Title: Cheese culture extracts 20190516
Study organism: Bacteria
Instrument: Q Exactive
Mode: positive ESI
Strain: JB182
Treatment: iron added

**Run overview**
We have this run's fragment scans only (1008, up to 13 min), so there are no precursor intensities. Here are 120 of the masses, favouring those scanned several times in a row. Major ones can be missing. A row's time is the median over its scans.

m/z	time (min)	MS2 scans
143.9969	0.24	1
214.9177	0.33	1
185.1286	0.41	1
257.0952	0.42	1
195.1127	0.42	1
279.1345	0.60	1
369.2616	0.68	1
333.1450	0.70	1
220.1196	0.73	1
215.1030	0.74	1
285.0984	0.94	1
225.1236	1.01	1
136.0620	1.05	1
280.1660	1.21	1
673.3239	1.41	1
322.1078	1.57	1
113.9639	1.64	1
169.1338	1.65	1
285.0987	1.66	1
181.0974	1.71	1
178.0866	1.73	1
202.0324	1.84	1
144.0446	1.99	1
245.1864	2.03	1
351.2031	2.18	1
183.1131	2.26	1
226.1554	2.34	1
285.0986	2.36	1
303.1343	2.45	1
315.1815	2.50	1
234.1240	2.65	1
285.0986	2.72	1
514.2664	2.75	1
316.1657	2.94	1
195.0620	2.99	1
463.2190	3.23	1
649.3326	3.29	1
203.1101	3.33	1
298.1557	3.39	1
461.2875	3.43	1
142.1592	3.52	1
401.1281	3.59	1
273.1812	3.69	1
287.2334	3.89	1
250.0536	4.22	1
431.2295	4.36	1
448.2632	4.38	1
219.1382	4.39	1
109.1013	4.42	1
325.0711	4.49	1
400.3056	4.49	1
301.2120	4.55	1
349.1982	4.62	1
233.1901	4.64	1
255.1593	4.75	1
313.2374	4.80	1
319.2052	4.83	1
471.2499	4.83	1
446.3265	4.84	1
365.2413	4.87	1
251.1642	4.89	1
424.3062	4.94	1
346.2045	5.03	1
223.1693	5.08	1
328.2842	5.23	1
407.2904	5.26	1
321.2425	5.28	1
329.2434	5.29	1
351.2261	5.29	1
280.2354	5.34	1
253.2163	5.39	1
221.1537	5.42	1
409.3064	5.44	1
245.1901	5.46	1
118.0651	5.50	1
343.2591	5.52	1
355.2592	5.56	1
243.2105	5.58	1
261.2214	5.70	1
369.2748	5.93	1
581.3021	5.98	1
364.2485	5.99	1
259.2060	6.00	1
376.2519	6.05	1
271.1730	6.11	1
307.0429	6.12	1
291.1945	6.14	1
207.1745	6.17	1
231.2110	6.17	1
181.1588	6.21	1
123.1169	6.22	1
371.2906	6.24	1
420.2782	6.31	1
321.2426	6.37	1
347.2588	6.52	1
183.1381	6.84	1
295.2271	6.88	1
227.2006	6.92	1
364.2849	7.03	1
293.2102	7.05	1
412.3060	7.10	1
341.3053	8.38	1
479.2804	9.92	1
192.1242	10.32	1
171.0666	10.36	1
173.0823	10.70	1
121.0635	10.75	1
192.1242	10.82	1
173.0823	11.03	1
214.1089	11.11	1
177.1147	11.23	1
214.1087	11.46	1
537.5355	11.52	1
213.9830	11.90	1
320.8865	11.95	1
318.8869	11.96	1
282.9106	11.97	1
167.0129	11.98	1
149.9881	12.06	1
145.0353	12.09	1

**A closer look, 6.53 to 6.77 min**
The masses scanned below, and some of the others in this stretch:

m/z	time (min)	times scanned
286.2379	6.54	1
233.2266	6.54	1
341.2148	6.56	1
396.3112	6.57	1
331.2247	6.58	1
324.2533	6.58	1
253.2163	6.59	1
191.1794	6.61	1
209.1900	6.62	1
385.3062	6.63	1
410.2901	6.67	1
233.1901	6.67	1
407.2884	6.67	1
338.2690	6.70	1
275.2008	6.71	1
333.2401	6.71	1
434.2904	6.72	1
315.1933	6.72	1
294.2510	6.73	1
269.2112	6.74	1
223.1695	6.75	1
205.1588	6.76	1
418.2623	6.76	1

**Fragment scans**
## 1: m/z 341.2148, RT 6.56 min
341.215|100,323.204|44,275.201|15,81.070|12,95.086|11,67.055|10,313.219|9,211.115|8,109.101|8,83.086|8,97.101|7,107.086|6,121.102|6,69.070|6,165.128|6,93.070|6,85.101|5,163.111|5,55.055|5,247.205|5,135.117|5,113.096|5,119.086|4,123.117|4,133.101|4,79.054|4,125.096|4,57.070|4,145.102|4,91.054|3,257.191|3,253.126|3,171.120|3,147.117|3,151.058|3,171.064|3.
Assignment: Best ion formula, uncertain: C19H33O3S+. Confidence 0.53.
Fragment ions:
55.055 C4H7+
57.070 C4H9+
67.055 C5H7+
69.070 C5H9+
79.054 C6H7+
81.070 C6H9+
83.086 C6H11+
85.101 C6H13+
91.054 C7H7+
93.070 C7H9+
95.086 C7H11+
97.101 C7H13+
107.086 C8H11+
109.101 C8H13+
113.096 C7H13O+
119.086 C9H11+
121.102 C9H13+
123.117 C9H15+
125.096 C8H13O+
133.101 C10H13+
135.117 C10H15+
145.102 C11H13+
147.117 C11H15+
151.058 C9H11S+
163.111 C11H15O+
165.128 C11H17O+
171.120 C10H19S+
211.115 C12H19OS+
247.205 C17H27O+ (C2H6O2S lost)
253.126 C14H21O2S+ (C5H12O lost)
257.191 C18H25O+
275.201 C18H27O2+
313.219 C18H33O2S+ (CO lost)
323.204 C19H31O2S+ (H2O lost)
341.215 C19H33O3S+ precursor

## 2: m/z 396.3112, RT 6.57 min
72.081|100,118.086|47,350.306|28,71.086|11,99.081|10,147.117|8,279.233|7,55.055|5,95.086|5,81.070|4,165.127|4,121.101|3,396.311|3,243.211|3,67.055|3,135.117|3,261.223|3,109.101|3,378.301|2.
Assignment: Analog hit: FA 18:3 amide of norvaline | [M+H]+ | delta +18.0106 | +H2O. That gives C23H42NO4+. Reads as water added: a hydrated form, or a less dehydrated ion of the same compound. The link is tentative.
Fragment ions:
55.055 C4H7+
67.055 C5H7+
71.086 C5H11+
72.081 C4H10N+
81.070 C6H9+
95.086 C7H11+
99.081 C6H11O+
109.101 C8H13+
118.086 C5H12NO2+
121.101 C9H13+
135.117 C10H15+
147.117 C11H15+
165.127 C11H17O+
279.233 C18H31O2+
350.306 C22H40NO2+ (CH2O2 lost)
378.301 C23H40NO3+ (H2O lost)
396.311 C23H42NO4+ precursor

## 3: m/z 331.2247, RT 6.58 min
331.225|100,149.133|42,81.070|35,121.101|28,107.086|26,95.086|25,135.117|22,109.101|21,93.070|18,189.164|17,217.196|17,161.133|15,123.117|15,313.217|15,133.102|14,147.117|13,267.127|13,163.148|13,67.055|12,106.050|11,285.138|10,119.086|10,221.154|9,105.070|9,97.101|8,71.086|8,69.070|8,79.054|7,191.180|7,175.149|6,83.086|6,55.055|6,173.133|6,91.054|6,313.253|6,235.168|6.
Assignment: Composition C19H32NaO3+; not identified further. This ion alone may not settle the call. Confidence 0.91.
Fragment ions:
55.055 C4H7+
67.055 C5H7+
69.070 C5H9+
71.086 C5H11+
79.054 C6H7+
81.070 C6H9+
83.086 C6H11+
91.054 C7H7+
93.070 C7H9+
95.086 C7H11+
97.101 C7H13+
105.070 C8H9+
107.086 C8H11+
109.101 C8H13+
119.086 C9H11+
121.101 C9H13+
123.117 C9H15+
133.102 C10H13+
135.117 C10H15+
147.117 C11H15+
149.133 C11H17+
161.133 C12H17+
163.148 C12H19+
173.133 C13H17+
175.149 C13H19+
189.164 C14H21+
191.180 C14H23+
217.196 C16H25+
221.154 C14H21O2+
331.225 C19H32NaO3+ precursor

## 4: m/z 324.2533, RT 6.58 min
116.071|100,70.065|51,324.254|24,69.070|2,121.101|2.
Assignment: Likely formula C19H33NO3 ([M+H]+, ion C19H34NO3+). Confidence 0.86. Likely class: Carboxylic acids and derivatives.
Fragment ions:
70.065 C4H8N+
116.071 C5H10NO2+
324.254 C19H34NO3+ precursor

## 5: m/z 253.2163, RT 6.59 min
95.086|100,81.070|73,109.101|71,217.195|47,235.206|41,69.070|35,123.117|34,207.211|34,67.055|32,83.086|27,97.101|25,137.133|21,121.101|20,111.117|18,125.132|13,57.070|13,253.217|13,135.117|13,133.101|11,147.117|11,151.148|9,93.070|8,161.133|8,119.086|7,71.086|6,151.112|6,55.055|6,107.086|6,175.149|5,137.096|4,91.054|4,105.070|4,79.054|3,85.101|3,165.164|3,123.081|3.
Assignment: Composition C16H29O2+; not identified further. Confidence 1.00. Likely class: Fatty Acyls.
Fragment ions:
55.055 C4H7+
57.070 C4H9+
67.055 C5H7+
69.070 C5H9+
71.086 C5H11+
81.070 C6H9+
83.086 C6H11+
93.070 C7H9+
95.086 C7H11+
97.101 C7H13+
107.086 C8H11+
109.101 C8H13+
111.117 C8H15+
119.086 C9H11+
121.101 C9H13+
123.117 C9H15+
125.132 C9H17+
133.101 C10H13+
135.117 C10H15+
137.096 C9H13O+
137.133 C10H17+
151.112 C10H15O+
151.148 C11H19+
175.149 C13H19+
207.211 C15H27+ (CH2O2 lost)
217.195 C16H25+ (2 H2O lost)
235.206 C16H27O+ (H2O lost)
253.217 C16H29O2+ precursor

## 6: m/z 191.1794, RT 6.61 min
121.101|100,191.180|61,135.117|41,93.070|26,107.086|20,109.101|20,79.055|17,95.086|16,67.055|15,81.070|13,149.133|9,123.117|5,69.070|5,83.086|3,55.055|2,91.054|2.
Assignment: Composition C14H23+; not identified further. Confidence 1.00.
Fragment ions:
67.055 C5H7+
69.070 C5H9+
79.055 C6H7+
81.070 C6H9+
93.070 C7H9+ (C7H14 lost)
95.086 C7H11+ (C7H12 lost)
107.086 C8H11+ (C6H12 lost)
109.101 C8H13+ (C6H10 lost)
121.101 C9H13+ (C5H10 lost)
123.117 C9H15+ (C5H8 lost)
135.117 C10H15+ (C4H8 lost)
149.133 C11H17+ (C3H6 lost)
191.180 C14H23+ precursor

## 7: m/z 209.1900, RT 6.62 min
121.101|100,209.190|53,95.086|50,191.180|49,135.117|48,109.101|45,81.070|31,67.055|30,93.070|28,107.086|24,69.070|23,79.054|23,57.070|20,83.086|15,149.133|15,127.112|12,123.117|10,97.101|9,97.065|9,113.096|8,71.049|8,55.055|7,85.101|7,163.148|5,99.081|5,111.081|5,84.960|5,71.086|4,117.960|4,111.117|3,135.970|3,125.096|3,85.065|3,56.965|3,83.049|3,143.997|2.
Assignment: Composition C14H25O+; not identified further. Confidence 1.00. Likely class: Fatty Acyls.
Fragment ions:
55.055 C4H7+
57.070 C4H9+
67.055 C5H7+
69.070 C5H9+
71.049 C4H7O+
71.086 C5H11+
79.054 C6H7+
81.070 C6H9+
83.086 C6H11+
85.101 C6H13+
93.070 C7H9+
95.086 C7H11+
97.065 C6H9O+
97.101 C7H13+
99.081 C6H11O+
107.086 C8H11+
109.101 C8H13+
111.081 C7H11O+ (C7H14 lost)
113.096 C7H13O+ (C7H12 lost)
121.101 C9H13+ (C5H12O lost)
123.117 C9H15+ (C5H10O lost)
127.112 C8H15O+ (C6H10 lost)
135.117 C10H15+ (C4H10O lost)
149.133 C11H17+ (C3H8O lost)
163.148 C12H19+ (C2H6O lost)
191.180 C14H23+ (H2O lost)
209.190 C14H25O+ precursor

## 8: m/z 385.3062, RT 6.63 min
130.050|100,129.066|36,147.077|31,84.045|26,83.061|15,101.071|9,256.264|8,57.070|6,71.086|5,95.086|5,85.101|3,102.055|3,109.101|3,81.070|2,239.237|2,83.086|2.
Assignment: Level 2: Gln-C16:0 | C21H40N2O4 | [M+H]+ | C(CCCCC)CCCCCCCCCC(=O)NC(CCC(N)=O)C(=O)O Branching and double-bond position are not determined by this spectrum.
Fragment ions:
81.070 C6H9+
83.061 C4H7N2+
83.086 C6H11+
84.045 C4H6NO+
85.101 C6H13+
95.086 C7H11+
101.071 C4H9N2O+
102.055 C4H8NO2+
109.101 C8H13+
129.066 C5H9N2O2+
130.050 C5H8NO3+
147.077 C5H11N2O3+
239.237 C16H31O+
256.264 C16H34NO+

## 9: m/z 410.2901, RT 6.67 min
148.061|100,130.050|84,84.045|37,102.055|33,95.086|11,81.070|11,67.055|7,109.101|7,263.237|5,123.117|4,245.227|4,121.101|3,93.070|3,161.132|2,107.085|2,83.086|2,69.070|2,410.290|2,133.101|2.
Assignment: Likely formula C23H39NO5 ([M+H]+, ion C23H40NO5+). Confidence 0.98. Likely class: Carboxylic acids and derivatives.
Fragment ions:
67.055 C5H7+
81.070 C6H9+
84.045 C4H6NO+
95.086 C7H11+
102.055 C4H8NO2+
109.101 C8H13+
130.050 C5H8NO3+
148.061 C5H10NO4+
263.237 C18H31O+
410.290 C23H40NO5+ precursor

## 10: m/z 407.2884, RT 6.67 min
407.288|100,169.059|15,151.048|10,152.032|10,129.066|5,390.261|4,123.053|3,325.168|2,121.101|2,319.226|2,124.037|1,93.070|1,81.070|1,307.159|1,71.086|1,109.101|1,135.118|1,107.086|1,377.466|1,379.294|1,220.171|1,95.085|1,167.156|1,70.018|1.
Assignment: Comes out with scan 8, and together they fit one molecule, C21H40N2O4, as [M+H]+ there and [M+Na]+ here. Likely Gln-C16:0, CCCCCCCCCCCCCCCC(=O)NC(CCC(N)=O)C(=O)O or a close isomer (C21H40N2O4, [M+Na]+). Confidence 0.75. Likely class: Carboxylic acids and derivatives.
Fragment ions:
71.086 C5H11+
81.070 C6H9+
93.070 C7H9+
95.085 C7H11+
107.086 C8H11+
109.101 C8H13+
121.101 C9H13+
123.053 C4H8N2NaO+
124.037 C4H7NNaO2+
129.066 C5H9N2O2+
135.118 C10H15+
151.048 C5H8N2NaO2+
152.032 C5H7NNaO3+
169.059 C5H10N2NaO3+
220.171 C14H22NO+
319.226 C20H31O3+
379.294 C20H40N2NaO3+ (CO lost)
390.261 C21H37NNaO4+ (NH3 lost)
407.288 C21H40N2NaO4+ precursor

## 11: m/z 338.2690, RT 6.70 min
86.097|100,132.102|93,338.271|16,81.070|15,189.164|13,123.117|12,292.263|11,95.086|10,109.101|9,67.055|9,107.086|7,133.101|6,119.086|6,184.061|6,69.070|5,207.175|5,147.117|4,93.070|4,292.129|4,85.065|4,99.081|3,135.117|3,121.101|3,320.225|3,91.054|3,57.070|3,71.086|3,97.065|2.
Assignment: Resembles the [M+H]+ spectrum of FA 14:2 amide of valine (m/z 324.2533); the precursor differs by +CH2. Likely C20H35NO3, observed as [M+H]+. Most simply one more CH2 (methylated form or homolog), position undetermined.
Fragment ions:
57.070 C4H9+
67.055 C5H7+
69.070 C5H9+
71.086 C5H11+
81.070 C6H9+
85.065 C5H9O+
86.097 C5H12N+
91.054 C7H7+
93.070 C7H9+
95.086 C7H11+
97.065 C6H9O+
99.081 C6H11O+
107.086 C8H11+
109.101 C8H13+
119.086 C9H11+
121.101 C9H13+
123.117 C9H15+
132.102 C6H14NO2+
133.101 C10H13+
135.117 C10H15+
147.117 C11H15+
189.164 C14H21+
207.175 C14H23O+
292.263 C19H34NO+ (CH2O2 lost)
338.271 C20H36NO3+ precursor

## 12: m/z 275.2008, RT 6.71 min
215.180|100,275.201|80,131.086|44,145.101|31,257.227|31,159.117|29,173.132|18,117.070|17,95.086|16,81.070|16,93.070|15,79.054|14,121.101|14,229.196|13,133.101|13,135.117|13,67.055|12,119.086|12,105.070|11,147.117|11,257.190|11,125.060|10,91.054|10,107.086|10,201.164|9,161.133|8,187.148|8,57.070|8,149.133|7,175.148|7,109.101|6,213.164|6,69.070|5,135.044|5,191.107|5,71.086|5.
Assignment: Composition C18H27O2+; not identified further. Confidence 1.00.
Fragment ions:
57.070 C4H9+
67.055 C5H7+
69.070 C5H9+
71.086 C5H11+
79.054 C6H7+
81.070 C6H9+
91.054 C7H7+
93.070 C7H9+
95.086 C7H11+
105.070 C8H9+
107.086 C8H11+
109.101 C8H13+
117.070 C9H9+
119.086 C9H11+
121.101 C9H13+
125.060 C7H9O2+
131.086 C10H11+
133.101 C10H13+
135.044 C8H7O2+
135.117 C10H15+
145.101 C11H13+
147.117 C11H15+
149.133 C11H17+
159.117 C12H15+
161.133 C12H17+
173.132 C13H17+
175.148 C13H19+
187.148 C14H19+ (C4H8O2 lost)
191.107 C12H15O2+ (C6H12 lost)
201.164 C15H21+ (C3H6O2 lost)
213.164 C16H21+ (C2H6O2 lost)
215.180 C16H23+ (C2H4O2 lost)
229.196 C17H25+ (CH2O2 lost)
257.190 C18H25O+ (H2O lost)
275.201 C18H27O2+ precursor

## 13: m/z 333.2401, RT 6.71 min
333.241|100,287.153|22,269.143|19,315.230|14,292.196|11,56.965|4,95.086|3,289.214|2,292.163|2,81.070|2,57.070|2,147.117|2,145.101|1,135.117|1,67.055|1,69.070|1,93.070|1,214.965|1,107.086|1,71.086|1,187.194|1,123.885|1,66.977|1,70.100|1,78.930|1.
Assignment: Best ion formula, uncertain: C19H34NaO3+. This ion alone may not settle the call.

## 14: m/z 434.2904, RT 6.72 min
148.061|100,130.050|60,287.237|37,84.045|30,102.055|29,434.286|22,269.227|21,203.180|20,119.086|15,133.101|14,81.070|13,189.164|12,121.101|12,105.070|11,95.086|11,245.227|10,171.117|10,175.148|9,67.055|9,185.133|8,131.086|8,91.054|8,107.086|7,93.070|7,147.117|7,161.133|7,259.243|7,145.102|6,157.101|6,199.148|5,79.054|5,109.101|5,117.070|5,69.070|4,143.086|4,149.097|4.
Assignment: Likely the lipid FA 20:4 amide of glutamic acid (C25H39NO5, [M+H]+). Confidence 0.79.
Fragment ions:
67.055 C5H7+
69.070 C5H9+
79.054 C6H7+
81.070 C6H9+
84.045 C4H6NO+
91.054 C7H7+
93.070 C7H9+
95.086 C7H11+
102.055 C4H8NO2+
105.070 C8H9+
107.086 C8H11+
109.101 C8H13+
117.070 C9H9+
119.086 C9H11+
121.101 C9H13+
130.050 C5H8NO3+
131.086 C10H11+
133.101 C10H13+
143.086 C11H11+
145.102 C11H13+
147.117 C11H15+
148.061 C5H10NO4+
149.097 C10H13O+
157.101 C12H13+
161.133 C12H17+
171.117 C13H15+
175.148 C13H19+
185.133 C14H17+
189.164 C14H21+
199.148 C15H19+
203.180 C15H23+
245.227 C18H29+
259.243 C19H31+
269.227 C20H29+
287.237 C20H31O+
434.286 C25H40NO5+ precursor

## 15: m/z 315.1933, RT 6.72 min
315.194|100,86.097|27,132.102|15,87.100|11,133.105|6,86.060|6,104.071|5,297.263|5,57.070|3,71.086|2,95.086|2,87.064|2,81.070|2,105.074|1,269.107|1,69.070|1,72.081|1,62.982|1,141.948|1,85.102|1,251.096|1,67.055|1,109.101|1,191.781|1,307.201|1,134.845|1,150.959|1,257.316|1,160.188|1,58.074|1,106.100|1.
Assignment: Low-mass fragments fit 132.102 C6H14NO2+, 104.071 C4H10NO2+, 95.086 C7H11+, 86.097 C5H12N+, 86.060 C4H8NO+, 81.070 C6H9+, 71.086 C5H11+, 57.070 C4H9+. Commonly read as 86.097 (leucine or isoleucine immonium), though other structures fit. Formula: undetermined. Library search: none.

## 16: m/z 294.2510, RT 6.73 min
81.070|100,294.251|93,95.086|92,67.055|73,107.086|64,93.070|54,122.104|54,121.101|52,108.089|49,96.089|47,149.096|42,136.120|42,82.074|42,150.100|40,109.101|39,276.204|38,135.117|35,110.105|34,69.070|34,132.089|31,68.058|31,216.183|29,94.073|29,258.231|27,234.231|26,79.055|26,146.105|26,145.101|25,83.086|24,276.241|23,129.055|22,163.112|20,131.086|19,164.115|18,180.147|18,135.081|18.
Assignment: A weak lead: FA 18:3 methyl ester, C19H32O2, [M+H]+. The selected precursor is its M+1 isotope peak. Confidence 0.59.

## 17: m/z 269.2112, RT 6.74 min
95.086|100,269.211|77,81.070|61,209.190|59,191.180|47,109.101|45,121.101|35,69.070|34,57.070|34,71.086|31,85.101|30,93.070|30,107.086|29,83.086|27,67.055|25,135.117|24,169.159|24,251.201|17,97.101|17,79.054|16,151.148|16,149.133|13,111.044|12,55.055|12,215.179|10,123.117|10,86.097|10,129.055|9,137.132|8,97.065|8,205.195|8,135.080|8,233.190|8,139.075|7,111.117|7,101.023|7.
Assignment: Losses from the precursor: H2O to 251.201, 3 H2O to 215.179, C2H4O2 to 209.190. Low-mass fragments fit 169.159 C11H21O+, 151.148 C11H19+, 149.133 C11H17+, 137.132 C10H17+, 135.117 C10H15+, 129.055 C6H9O3+, 123.117 C9H15+, 121.101 C9H13+, 111.117 C8H15+, 111.044 C6H7O2+, 109.101 C8H13+, 107.086 C8H11+, 101.023 C4H5O3+, 97.101 C7H13+, 97.065 C6H9O+, 95.086 C7H11+, 93.070 C7H9+, 85.101 C6H13+, 83.086 C6H11+, 81.070 C6H9+, 79.054 C6H7+, 71.086 C5H11+, 69.070 C5H9+, 67.055 C5H7+, 57.070 C4H9+, 55.055 C4H7+. Formula: undetermined. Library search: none.

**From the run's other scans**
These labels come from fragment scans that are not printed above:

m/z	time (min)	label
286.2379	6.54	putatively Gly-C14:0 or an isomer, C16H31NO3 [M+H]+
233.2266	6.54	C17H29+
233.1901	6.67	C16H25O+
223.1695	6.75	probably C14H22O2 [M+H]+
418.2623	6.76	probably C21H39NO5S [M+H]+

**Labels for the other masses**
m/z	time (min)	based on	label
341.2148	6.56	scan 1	tentatively C19H33O3S+
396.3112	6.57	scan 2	C23H42NO4+
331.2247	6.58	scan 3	probably C19H32NaO3+
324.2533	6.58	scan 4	probably C19H33NO3 [M+H]+
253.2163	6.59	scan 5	C16H29O2+
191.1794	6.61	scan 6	C14H23+
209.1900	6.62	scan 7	C14H25O+
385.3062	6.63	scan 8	putatively Gln-C16:0 or an isomer, C21H40N2O4 [M+H]+
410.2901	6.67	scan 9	probably C23H39NO5 [M+H]+
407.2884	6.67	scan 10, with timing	probably [M+Na]+ of the molecule that gives 385.3062 (putatively Gln-C16:0 or an isomer)
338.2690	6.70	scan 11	probably C20H35NO3 [M+H]+
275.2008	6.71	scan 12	C18H27O2+
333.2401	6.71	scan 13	tentatively C19H34NaO3+
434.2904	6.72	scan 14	likely FA 20:4 amide of glutamic acid, C25H39NO5 [M+H]+
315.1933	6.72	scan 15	not assigned
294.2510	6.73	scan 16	perhaps an isotope peak of C19H33O2+
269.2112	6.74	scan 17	not assigned
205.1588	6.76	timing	probably [M+H-H2O]+ of the molecule that gives 223.1695 (C14H22O2)

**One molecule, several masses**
- At 6.63 min, 2 masses probably come from one molecule, putatively Gln-C16:0 or an isomer (C21H40N2O4): 385.3062 [M+H]+ and 407.2884 [M+Na]+.
- At 6.75 min, 2 masses probably come from one molecule, C14H22O2: 223.1695 [M+H]+ and 205.1588 [M+H-H2O]+.